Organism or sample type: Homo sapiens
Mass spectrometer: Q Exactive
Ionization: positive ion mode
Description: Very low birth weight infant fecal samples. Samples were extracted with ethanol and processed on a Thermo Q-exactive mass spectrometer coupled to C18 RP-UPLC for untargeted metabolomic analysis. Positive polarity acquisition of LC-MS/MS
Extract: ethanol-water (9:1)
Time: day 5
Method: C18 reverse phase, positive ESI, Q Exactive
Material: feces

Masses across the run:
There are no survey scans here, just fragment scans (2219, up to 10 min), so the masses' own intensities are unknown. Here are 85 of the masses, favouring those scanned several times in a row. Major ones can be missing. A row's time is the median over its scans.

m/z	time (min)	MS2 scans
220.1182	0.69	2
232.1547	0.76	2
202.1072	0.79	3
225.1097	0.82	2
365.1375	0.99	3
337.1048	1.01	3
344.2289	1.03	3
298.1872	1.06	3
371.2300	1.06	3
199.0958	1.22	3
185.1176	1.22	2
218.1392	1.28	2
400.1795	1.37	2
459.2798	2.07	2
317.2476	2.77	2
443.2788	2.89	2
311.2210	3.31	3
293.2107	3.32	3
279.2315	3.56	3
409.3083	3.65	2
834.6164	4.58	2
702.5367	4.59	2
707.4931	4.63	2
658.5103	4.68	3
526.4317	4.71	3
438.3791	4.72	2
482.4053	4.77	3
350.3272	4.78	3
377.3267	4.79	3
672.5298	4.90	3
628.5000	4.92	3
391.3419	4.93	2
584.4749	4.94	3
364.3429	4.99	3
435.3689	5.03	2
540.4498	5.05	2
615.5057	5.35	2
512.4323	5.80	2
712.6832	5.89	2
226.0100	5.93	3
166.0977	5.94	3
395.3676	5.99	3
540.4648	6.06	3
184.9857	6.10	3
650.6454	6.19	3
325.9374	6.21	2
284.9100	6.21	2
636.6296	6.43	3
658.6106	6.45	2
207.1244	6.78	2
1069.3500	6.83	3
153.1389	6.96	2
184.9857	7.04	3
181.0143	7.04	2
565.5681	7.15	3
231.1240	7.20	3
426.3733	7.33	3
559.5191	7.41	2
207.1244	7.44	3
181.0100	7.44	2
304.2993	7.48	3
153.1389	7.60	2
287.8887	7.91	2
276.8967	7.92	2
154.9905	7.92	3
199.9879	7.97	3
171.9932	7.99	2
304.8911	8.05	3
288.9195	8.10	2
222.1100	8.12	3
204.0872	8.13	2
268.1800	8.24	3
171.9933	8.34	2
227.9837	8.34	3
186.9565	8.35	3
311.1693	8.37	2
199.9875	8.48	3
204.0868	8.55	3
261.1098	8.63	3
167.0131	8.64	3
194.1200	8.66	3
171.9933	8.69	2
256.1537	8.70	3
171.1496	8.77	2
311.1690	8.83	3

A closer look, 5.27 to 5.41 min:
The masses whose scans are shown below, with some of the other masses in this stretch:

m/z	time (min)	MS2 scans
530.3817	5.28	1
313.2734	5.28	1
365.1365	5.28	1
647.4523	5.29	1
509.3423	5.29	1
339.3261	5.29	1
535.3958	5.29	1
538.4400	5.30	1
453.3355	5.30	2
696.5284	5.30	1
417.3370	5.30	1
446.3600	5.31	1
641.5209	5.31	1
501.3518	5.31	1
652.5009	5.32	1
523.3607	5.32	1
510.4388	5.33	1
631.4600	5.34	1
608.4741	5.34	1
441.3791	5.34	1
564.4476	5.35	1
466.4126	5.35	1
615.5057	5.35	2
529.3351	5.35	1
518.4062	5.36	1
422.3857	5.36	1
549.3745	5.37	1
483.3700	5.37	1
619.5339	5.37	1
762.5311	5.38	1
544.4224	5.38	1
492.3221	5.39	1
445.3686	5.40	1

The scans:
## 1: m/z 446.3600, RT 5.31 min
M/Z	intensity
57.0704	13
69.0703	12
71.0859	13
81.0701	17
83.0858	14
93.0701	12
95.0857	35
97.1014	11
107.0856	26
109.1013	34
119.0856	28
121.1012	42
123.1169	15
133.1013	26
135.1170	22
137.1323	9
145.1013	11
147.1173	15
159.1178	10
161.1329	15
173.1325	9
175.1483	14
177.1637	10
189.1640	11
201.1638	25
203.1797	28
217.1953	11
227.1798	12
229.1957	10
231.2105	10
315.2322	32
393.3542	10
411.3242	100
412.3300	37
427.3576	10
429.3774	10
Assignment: Neutral losses: H2O + NH3 to 411.3242. Fragments with one fitting formula: 173.1325 C13H17+, 161.1329 C12H17+, 159.1178 C12H15+, 147.1173 C11H15+, 145.1013 C11H13+, 137.1323 C10H17+, 135.1170 C10H15+, 133.1013 C10H13+, 123.1169 C9H15+, 121.1012 C9H13+, 119.0856 C9H11+, 109.1013 C8H13+, 107.0856 C8H11+, 97.1014 C7H13+, 95.0857 C7H11+, 93.0701 C7H9+, 83.0858 C6H11+, 81.0701 C6H9+, 71.0859 C5H11+, 69.0703 C5H9+, 57.0704 C4H9+.

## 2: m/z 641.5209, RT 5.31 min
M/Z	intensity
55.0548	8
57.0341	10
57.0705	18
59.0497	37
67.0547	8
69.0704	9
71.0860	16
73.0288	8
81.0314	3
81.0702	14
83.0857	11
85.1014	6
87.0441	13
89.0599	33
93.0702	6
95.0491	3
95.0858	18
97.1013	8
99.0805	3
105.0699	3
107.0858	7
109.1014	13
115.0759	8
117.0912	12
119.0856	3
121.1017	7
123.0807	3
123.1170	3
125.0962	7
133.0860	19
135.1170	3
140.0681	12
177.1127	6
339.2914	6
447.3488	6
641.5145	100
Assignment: Fragments with one fitting formula: 135.1170 C10H15+, 123.1170 C9H15+, 121.1017 C9H13+, 119.0856 C9H11+, 115.0759 C6H11O2+, 109.1014 C8H13+, 107.0858 C8H11+, 105.0699 C8H9+, 97.1013 C7H13+, 95.0858 C7H11+, 93.0702 C7H9+, 89.0599 C4H9O2+, 87.0441 C4H7O2+, 85.1014 C6H13+, 83.0857 C6H11+, 81.0702 C6H9+, 73.0288 C3H5O2+, 71.0860 C5H11+, 69.0704 C5H9+, 67.0547 C5H7+, 59.0497 C3H7O+, 57.0705 C4H9+, 57.0341 C3H5O+, 55.0548 C4H7+. Often a marker: 89.0599 (polyethylene glycol unit); isomers are possible.

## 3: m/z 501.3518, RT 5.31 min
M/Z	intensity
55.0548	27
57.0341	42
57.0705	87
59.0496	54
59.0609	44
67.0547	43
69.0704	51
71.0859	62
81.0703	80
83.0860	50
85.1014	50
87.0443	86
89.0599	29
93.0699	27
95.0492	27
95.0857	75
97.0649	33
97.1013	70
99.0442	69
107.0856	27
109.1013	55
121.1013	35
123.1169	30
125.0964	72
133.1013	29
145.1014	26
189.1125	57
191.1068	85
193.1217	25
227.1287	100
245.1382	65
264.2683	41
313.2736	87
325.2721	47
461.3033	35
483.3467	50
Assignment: Fragments with one fitting formula: 145.1014 C11H13+, 133.1013 C10H13+, 123.1169 C9H15+, 121.1013 C9H13+, 109.1013 C8H13+, 107.0856 C8H11+, 97.1013 C7H13+, 95.0857 C7H11+, 93.0699 C7H9+, 89.0599 C4H9O2+, 87.0443 C4H7O2+, 85.1014 C6H13+, 83.0860 C6H11+, 81.0703 C6H9+, 71.0859 C5H11+, 69.0704 C5H9+, 67.0547 C5H7+, 59.0609 C2H7N2+, 59.0496 C3H7O+, 57.0705 C4H9+, 57.0341 C3H5O+, 55.0548 C4H7+. Often a marker: 89.0599 (polyethylene glycol unit); isomers are possible.

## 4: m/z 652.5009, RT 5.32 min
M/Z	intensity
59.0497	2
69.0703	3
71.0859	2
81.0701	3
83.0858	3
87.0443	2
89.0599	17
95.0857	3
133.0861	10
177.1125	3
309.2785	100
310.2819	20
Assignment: [M+NH4]+ of C34H66O10; a weak lead is CCCCCCCCC=CCCCCCCCC(=O)OCCOCCOCCOCCOCCOCCOCCOCCO or something close to it. (p = 0.59).
Peak formulas, by exact mass: 309.2785 C20H37O2+

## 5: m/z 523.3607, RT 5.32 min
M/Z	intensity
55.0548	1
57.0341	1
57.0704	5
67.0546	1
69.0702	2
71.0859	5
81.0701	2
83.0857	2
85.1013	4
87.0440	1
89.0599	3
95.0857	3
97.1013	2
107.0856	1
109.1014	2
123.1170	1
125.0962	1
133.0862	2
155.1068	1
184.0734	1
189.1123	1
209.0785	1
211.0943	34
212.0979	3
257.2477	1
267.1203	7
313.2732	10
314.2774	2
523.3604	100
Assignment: Ion formula probably C28H52NaO7+.
Peak formulas, by exact mass: 523.3604 C28H52NaO7+ precursor | 313.2732 C19H37O3+ | 267.1203 C12H20NaO5+ | 211.0943 C9H16NaO4+ | 109.1014 C8H13+ | 97.1013 C7H13+ | 95.0857 C7H11+ | 85.1013 C6H13+ | 83.0857 C6H11+ | 81.0701 C6H9+ | 71.0859 C5H11+ | 69.0702 C5H9+ | 57.0704 C4H9+

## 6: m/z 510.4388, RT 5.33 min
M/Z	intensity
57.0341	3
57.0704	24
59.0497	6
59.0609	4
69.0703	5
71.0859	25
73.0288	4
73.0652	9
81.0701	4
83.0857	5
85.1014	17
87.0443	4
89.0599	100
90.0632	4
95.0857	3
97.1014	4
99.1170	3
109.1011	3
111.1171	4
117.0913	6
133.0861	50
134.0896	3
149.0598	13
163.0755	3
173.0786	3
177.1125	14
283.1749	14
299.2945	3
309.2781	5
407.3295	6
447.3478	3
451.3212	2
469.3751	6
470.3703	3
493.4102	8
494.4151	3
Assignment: [M+NH4]+ of C27H56O7; a weak lead is CCCCCCCCCCCCCCCOCCOCCOCCOCCOCCOCCO or something close to it. (p = 0.51).
Chance of each structure for C27H56O7 [M+NH4]+: 0.33 CCCCCCCCCCCCCCCOCCOCCOCCOCCOCCOCCO | 0.67 other
Peak formulas, by exact mass: 493.4102 C27H57O7+ | 283.1749 C12H27O7+ | 149.0598 C9H9O2+ | 117.0913 C6H13O2+ | 97.1014 C7H13+ | 87.0443 C4H7O2+ | 85.1014 C6H13+ | 83.0857 C6H11+ | 81.0701 C6H9+ | 73.0652 C4H9O+ | 71.0859 C5H11+ | 69.0703 C5H9+ | 59.0497 C3H7O+ | 57.0704 C4H9+

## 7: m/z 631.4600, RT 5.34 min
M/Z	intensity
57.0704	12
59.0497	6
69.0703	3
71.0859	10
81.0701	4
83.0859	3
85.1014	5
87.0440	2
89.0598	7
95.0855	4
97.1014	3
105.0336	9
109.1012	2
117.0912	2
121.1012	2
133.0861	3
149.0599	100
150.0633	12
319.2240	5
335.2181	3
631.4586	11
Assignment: Fragments with one fitting formula: 89.0598 C4H9O2+, 85.1014 C6H13+, 71.0859 C5H11+, 59.0497 C3H7O+, 57.0704 C4H9+.

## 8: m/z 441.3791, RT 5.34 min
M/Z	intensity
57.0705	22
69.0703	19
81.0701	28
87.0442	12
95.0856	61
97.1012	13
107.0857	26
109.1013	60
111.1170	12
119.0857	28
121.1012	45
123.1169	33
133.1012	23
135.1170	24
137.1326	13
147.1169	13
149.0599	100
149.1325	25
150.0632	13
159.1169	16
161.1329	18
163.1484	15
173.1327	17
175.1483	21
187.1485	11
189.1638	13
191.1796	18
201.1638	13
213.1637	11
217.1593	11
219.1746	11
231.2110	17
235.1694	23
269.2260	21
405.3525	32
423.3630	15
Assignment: Fragments with one fitting formula: 173.1327 C13H17+, 163.1484 C12H19+, 161.1329 C12H17+, 159.1169 C12H15+, 149.1325 C11H17+, 147.1169 C11H15+, 137.1326 C10H17+, 135.1170 C10H15+, 133.1012 C10H13+, 123.1169 C9H15+, 121.1012 C9H13+, 119.0857 C9H11+, 111.1170 C8H15+, 109.1013 C8H13+, 107.0857 C8H11+, 97.1012 C7H13+, 95.0856 C7H11+, 87.0442 C4H7O2+, 81.0701 C6H9+, 69.0703 C5H9+, 57.0705 C4H9+.

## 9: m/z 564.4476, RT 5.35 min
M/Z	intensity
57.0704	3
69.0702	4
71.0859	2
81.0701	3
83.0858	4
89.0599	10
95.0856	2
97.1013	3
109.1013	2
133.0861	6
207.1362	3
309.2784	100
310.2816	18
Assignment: [M+NH4]+ of C30H58O8; a weak lead is CCCCCCCCC=CCCCCCCCC(=O)OCCOCCOCCOCCOCCOCCO or something close to it. (p = 0.68).
Peak formulas, by exact mass: 309.2784 C20H37O2+

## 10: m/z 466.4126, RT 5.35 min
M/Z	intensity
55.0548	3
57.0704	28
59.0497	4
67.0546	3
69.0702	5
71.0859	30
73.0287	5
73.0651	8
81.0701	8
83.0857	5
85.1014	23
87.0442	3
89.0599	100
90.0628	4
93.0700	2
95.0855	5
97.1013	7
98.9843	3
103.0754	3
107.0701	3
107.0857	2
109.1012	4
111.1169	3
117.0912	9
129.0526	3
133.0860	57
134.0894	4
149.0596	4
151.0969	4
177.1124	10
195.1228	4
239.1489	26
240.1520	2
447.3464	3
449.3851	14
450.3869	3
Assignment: [M+NH4]+ of C25H52O6; a weak lead is CCCCCCCCCCCCCCCOCCOCCOCCOCCOCCO or something close to it. (p = 0.54).
Peak formulas, by exact mass: 449.3851 C25H53O6+ | 239.1489 C10H23O6+ | 151.0969 C6H15O4+ | 117.0912 C6H13O2+ | 97.1013 C7H13+ | 95.0855 C7H11+ | 85.1014 C6H13+ | 83.0857 C6H11+ | 81.0701 C6H9+ | 73.0651 C4H9O+ | 73.0287 C3H5O2+ | 71.0859 C5H11+ | 69.0702 C5H9+ | 57.0704 C4H9+

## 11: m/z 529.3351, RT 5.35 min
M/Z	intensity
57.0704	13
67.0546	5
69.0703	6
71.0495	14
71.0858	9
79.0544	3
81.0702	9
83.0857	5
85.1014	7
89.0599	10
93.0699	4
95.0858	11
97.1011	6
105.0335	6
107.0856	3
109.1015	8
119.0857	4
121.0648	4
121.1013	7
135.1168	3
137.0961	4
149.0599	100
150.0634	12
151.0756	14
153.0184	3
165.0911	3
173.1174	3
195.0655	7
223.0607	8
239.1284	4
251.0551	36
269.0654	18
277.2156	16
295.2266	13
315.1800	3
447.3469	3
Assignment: Tentative formulas, best first: C26H50NaO9+, score 0.08. Fragments with one fitting formula: 121.1013 C9H13+, 109.1015 C8H13+, 97.1011 C7H13+, 95.0858 C7H11+, 89.0599 C4H9O2+, 85.1014 C6H13+, 81.0702 C6H9+, 71.0858 C5H11+, 71.0495 C4H7O+, 69.0703 C5H9+, 57.0704 C4H9+.

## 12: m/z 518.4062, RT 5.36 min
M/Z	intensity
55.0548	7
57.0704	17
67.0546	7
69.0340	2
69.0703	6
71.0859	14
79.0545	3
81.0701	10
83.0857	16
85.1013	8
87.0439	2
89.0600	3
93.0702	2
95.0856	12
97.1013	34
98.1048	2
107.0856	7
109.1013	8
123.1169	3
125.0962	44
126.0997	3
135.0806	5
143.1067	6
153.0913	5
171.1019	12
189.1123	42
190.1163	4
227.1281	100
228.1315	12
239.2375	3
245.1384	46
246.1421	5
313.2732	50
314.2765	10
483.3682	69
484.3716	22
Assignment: Ion formula probably C28H56NO7+.
Peak formulas, by exact mass: 483.3682 C28H51O6+ | 313.2732 C19H37O3+ | 245.1384 C12H21O5+ | 227.1281 C12H19O4+ | 189.1123 C9H17O4+ | 171.1019 C9H15O3+ | 153.0913 C9H13O2+ | 143.1067 C8H15O2+ | 135.0806 C9H11O+ | 125.0962 C8H13O+ | 109.1013 C8H13+ | 107.0856 C8H11+ | 97.1013 C7H13+ | 95.0856 C7H11+ | 85.1013 C6H13+ | 83.0857 C6H11+ | 81.0701 C6H9+ | 71.0859 C5H11+ | 69.0703 C5H9+ | 67.0546 C5H7+ | 57.0704 C4H9+ | 55.0548 C4H7+

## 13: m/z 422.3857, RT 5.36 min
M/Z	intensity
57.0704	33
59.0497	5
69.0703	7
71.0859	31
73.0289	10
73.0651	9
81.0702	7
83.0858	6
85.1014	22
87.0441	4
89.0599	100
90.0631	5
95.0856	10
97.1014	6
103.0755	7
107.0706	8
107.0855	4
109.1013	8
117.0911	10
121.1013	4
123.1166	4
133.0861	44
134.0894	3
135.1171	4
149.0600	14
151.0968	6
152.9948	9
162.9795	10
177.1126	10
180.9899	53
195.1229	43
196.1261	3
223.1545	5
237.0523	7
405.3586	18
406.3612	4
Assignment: Ion C23H52NO5+, likely [M+NH4]+ of C23H48O5; structure open. (p = 0.78).
Chance of each structure for C23H48O5 [M+NH4]+: 0.42 2-[2-[2-(2-pentadecoxyethoxy)ethoxy]ethoxy]ethanol, CCCCCCCCCCCCCCCOCCOCCOCCOCCO | 0.58 other
Peak formulas, by exact mass: 405.3586 C23H49O5+ | 223.1545 C10H23O5+ | 195.1229 C8H19O5+ | 151.0968 C6H15O4+ | 123.1166 C9H15+ | 121.1013 C9H13+ | 117.0911 C6H13O2+ | 109.1013 C8H13+ | 107.0706 C4H11O3+ | 103.0755 C5H11O2+ | 97.1014 C7H13+ | 95.0856 C7H11+ | 85.1014 C6H13+ | 83.0858 C6H11+ | 81.0702 C6H9+ | 73.0651 C4H9O+ | 73.0289 C3H5O2+ | 71.0859 C5H11+ | 69.0703 C5H9+ | 59.0497 C3H7O+ | 57.0704 C4H9+

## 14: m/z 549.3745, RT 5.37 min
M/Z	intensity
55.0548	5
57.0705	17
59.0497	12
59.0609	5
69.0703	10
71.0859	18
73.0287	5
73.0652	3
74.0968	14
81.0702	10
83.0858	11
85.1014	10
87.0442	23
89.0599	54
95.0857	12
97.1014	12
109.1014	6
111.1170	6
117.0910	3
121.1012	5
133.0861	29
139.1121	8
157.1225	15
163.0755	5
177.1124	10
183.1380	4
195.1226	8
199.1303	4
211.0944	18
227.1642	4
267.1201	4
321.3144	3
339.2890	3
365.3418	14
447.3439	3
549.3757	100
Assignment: Ion formula probably C30H54NaO7+.
Peak formulas, by exact mass: 549.3757 C30H54NaO7+ precursor | 447.3439 C26H48NaO4+ | 267.1201 C12H20NaO5+ | 227.1642 C13H23O3+ | 211.0944 C9H16NaO4+ | 199.1303 C9H20NaO3+ | 195.1226 C8H19O5+ | 183.1380 C11H19O2+ | 163.0755 C10H11O2+ | 157.1225 C9H17O2+ | 139.1121 C9H15O+ | 121.1012 C9H13+ | 117.0910 C6H13O2+ | 111.1170 C8H15+ | 109.1014 C8H13+ | 97.1014 C7H13+ | 95.0857 C7H11+ | 87.0442 C4H7O2+ | 85.1014 C6H13+ | 83.0858 C6H11+ | 81.0702 C6H9+ | 73.0652 C4H9O+ | 73.0287 C3H5O2+ | 71.0859 C5H11+ | 69.0703 C5H9+ | 59.0497 C3H7O+ | 57.0705 C4H9+ | 55.0548 C4H7+

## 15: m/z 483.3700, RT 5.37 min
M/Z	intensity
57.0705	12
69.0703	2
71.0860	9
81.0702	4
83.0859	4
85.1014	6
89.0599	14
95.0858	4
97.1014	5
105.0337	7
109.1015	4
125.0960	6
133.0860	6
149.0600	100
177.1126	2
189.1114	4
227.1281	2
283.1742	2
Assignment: Tentative formulas, best first: C28H51O6+, score 0.56. If right, neutral C28H50O6, [M+H]+. Under C28H51O6+: peaks explained: 149.0600 C9H9O2+, 125.0960 C8H13O+, 105.0337 C7H5O+, 97.1014 C7H13+, 85.1014 C6H13+, 81.0702 C6H9+, 71.0860 C5H11+, 57.0705 C4H9+.

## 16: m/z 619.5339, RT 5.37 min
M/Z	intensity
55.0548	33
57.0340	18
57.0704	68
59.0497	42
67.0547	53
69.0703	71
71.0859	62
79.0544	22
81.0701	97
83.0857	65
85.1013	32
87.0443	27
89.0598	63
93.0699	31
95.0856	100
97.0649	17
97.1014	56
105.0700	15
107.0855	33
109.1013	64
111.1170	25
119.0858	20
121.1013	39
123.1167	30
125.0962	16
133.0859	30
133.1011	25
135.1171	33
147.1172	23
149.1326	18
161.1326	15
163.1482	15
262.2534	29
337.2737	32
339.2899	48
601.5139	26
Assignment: Ion C39H71O5+, likely [M+H]+ of C39H70O5; structure open. (p = 0.79).
Peak formulas, by exact mass: 339.2899 C21H39O3+ | 337.2737 C21H37O3+ | 163.1482 C12H19+ | 161.1326 C12H17+ | 149.1326 C11H17+ | 147.1172 C11H15+ | 135.1171 C10H15+ | 133.1011 C10H13+ | 125.0962 C8H13O+ | 123.1167 C9H15+ | 121.1013 C9H13+ | 119.0858 C9H11+ | 111.1170 C8H15+ | 109.1013 C8H13+ | 107.0855 C8H11+ | 105.0700 C8H9+ | 97.1014 C7H13+ | 97.0649 C6H9O+ | 95.0856 C7H11+ | 93.0699 C7H9+ | 87.0443 C4H7O2+ | 85.1013 C6H13+ | 83.0857 C6H11+ | 81.0701 C6H9+ | 79.0544 C6H7+ | 71.0859 C5H11+ | 69.0703 C5H9+ | 67.0547 C5H7+ | 59.0497 C3H7O+ | 57.0704 C4H9+ | 57.0340 C3H5O+ | 55.0548 C4H7+

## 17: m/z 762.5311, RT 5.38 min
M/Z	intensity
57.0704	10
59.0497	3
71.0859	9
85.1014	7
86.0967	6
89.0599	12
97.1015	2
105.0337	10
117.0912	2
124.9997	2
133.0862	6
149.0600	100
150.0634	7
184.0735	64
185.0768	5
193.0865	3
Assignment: Fragments with one fitting formula: 89.0599 C4H9O2+, 86.0967 C5H12N+, 85.1014 C6H13+, 71.0859 C5H11+, 57.0704 C4H9+.

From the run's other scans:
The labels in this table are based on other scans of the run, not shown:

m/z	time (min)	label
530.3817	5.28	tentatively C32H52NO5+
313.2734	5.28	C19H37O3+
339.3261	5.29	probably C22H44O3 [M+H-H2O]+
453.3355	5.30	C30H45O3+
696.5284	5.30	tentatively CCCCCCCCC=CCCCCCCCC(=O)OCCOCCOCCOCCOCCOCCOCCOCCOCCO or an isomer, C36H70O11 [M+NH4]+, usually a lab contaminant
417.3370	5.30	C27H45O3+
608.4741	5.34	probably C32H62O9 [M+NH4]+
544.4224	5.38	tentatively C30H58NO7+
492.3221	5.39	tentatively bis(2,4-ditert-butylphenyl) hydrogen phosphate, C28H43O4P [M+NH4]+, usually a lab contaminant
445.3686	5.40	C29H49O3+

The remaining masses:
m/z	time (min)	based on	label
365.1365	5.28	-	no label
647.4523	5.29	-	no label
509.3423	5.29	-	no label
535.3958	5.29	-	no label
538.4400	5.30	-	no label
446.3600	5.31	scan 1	no label
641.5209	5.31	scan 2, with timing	probably [M+Na]+ of the molecule that gives 619.5339 (C39H70O5)
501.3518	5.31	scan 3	no label
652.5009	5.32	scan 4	tentatively CCCCCCCCC=CCCCCCCCC(=O)OCCOCCOCCOCCOCCOCCOCCOCCO or an isomer, C34H66O10 [M+NH4]+, usually a lab contaminant
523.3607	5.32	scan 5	tentatively C28H52NaO7+
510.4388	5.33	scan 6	tentatively CCCCCCCCCCCCCCCOCCOCCOCCOCCOCCOCCO or an isomer, C27H56O7 [M+NH4]+, usually a lab contaminant
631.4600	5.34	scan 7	no label
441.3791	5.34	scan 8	no label
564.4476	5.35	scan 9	tentatively CCCCCCCCC=CCCCCCCCC(=O)OCCOCCOCCOCCOCCOCCO or an isomer, C30H58O8 [M+NH4]+, usually a lab contaminant
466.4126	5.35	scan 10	tentatively CCCCCCCCCCCCCCCOCCOCCOCCOCCOCCO or an isomer, C25H52O6 [M+NH4]+, usually a lab contaminant
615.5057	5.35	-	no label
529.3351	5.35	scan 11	no label
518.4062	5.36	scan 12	tentatively C28H56NO7+
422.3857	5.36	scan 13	probably C23H48O5 [M+NH4]+
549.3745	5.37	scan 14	tentatively C30H54NaO7+
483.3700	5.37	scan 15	no label
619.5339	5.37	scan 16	probably C39H70O5 [M+H]+
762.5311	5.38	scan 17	no label

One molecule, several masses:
- At 5.37 min, 2 masses probably come from one molecule, C39H70O5: 619.5339 [M+H]+ and 641.5209 [M+Na]+.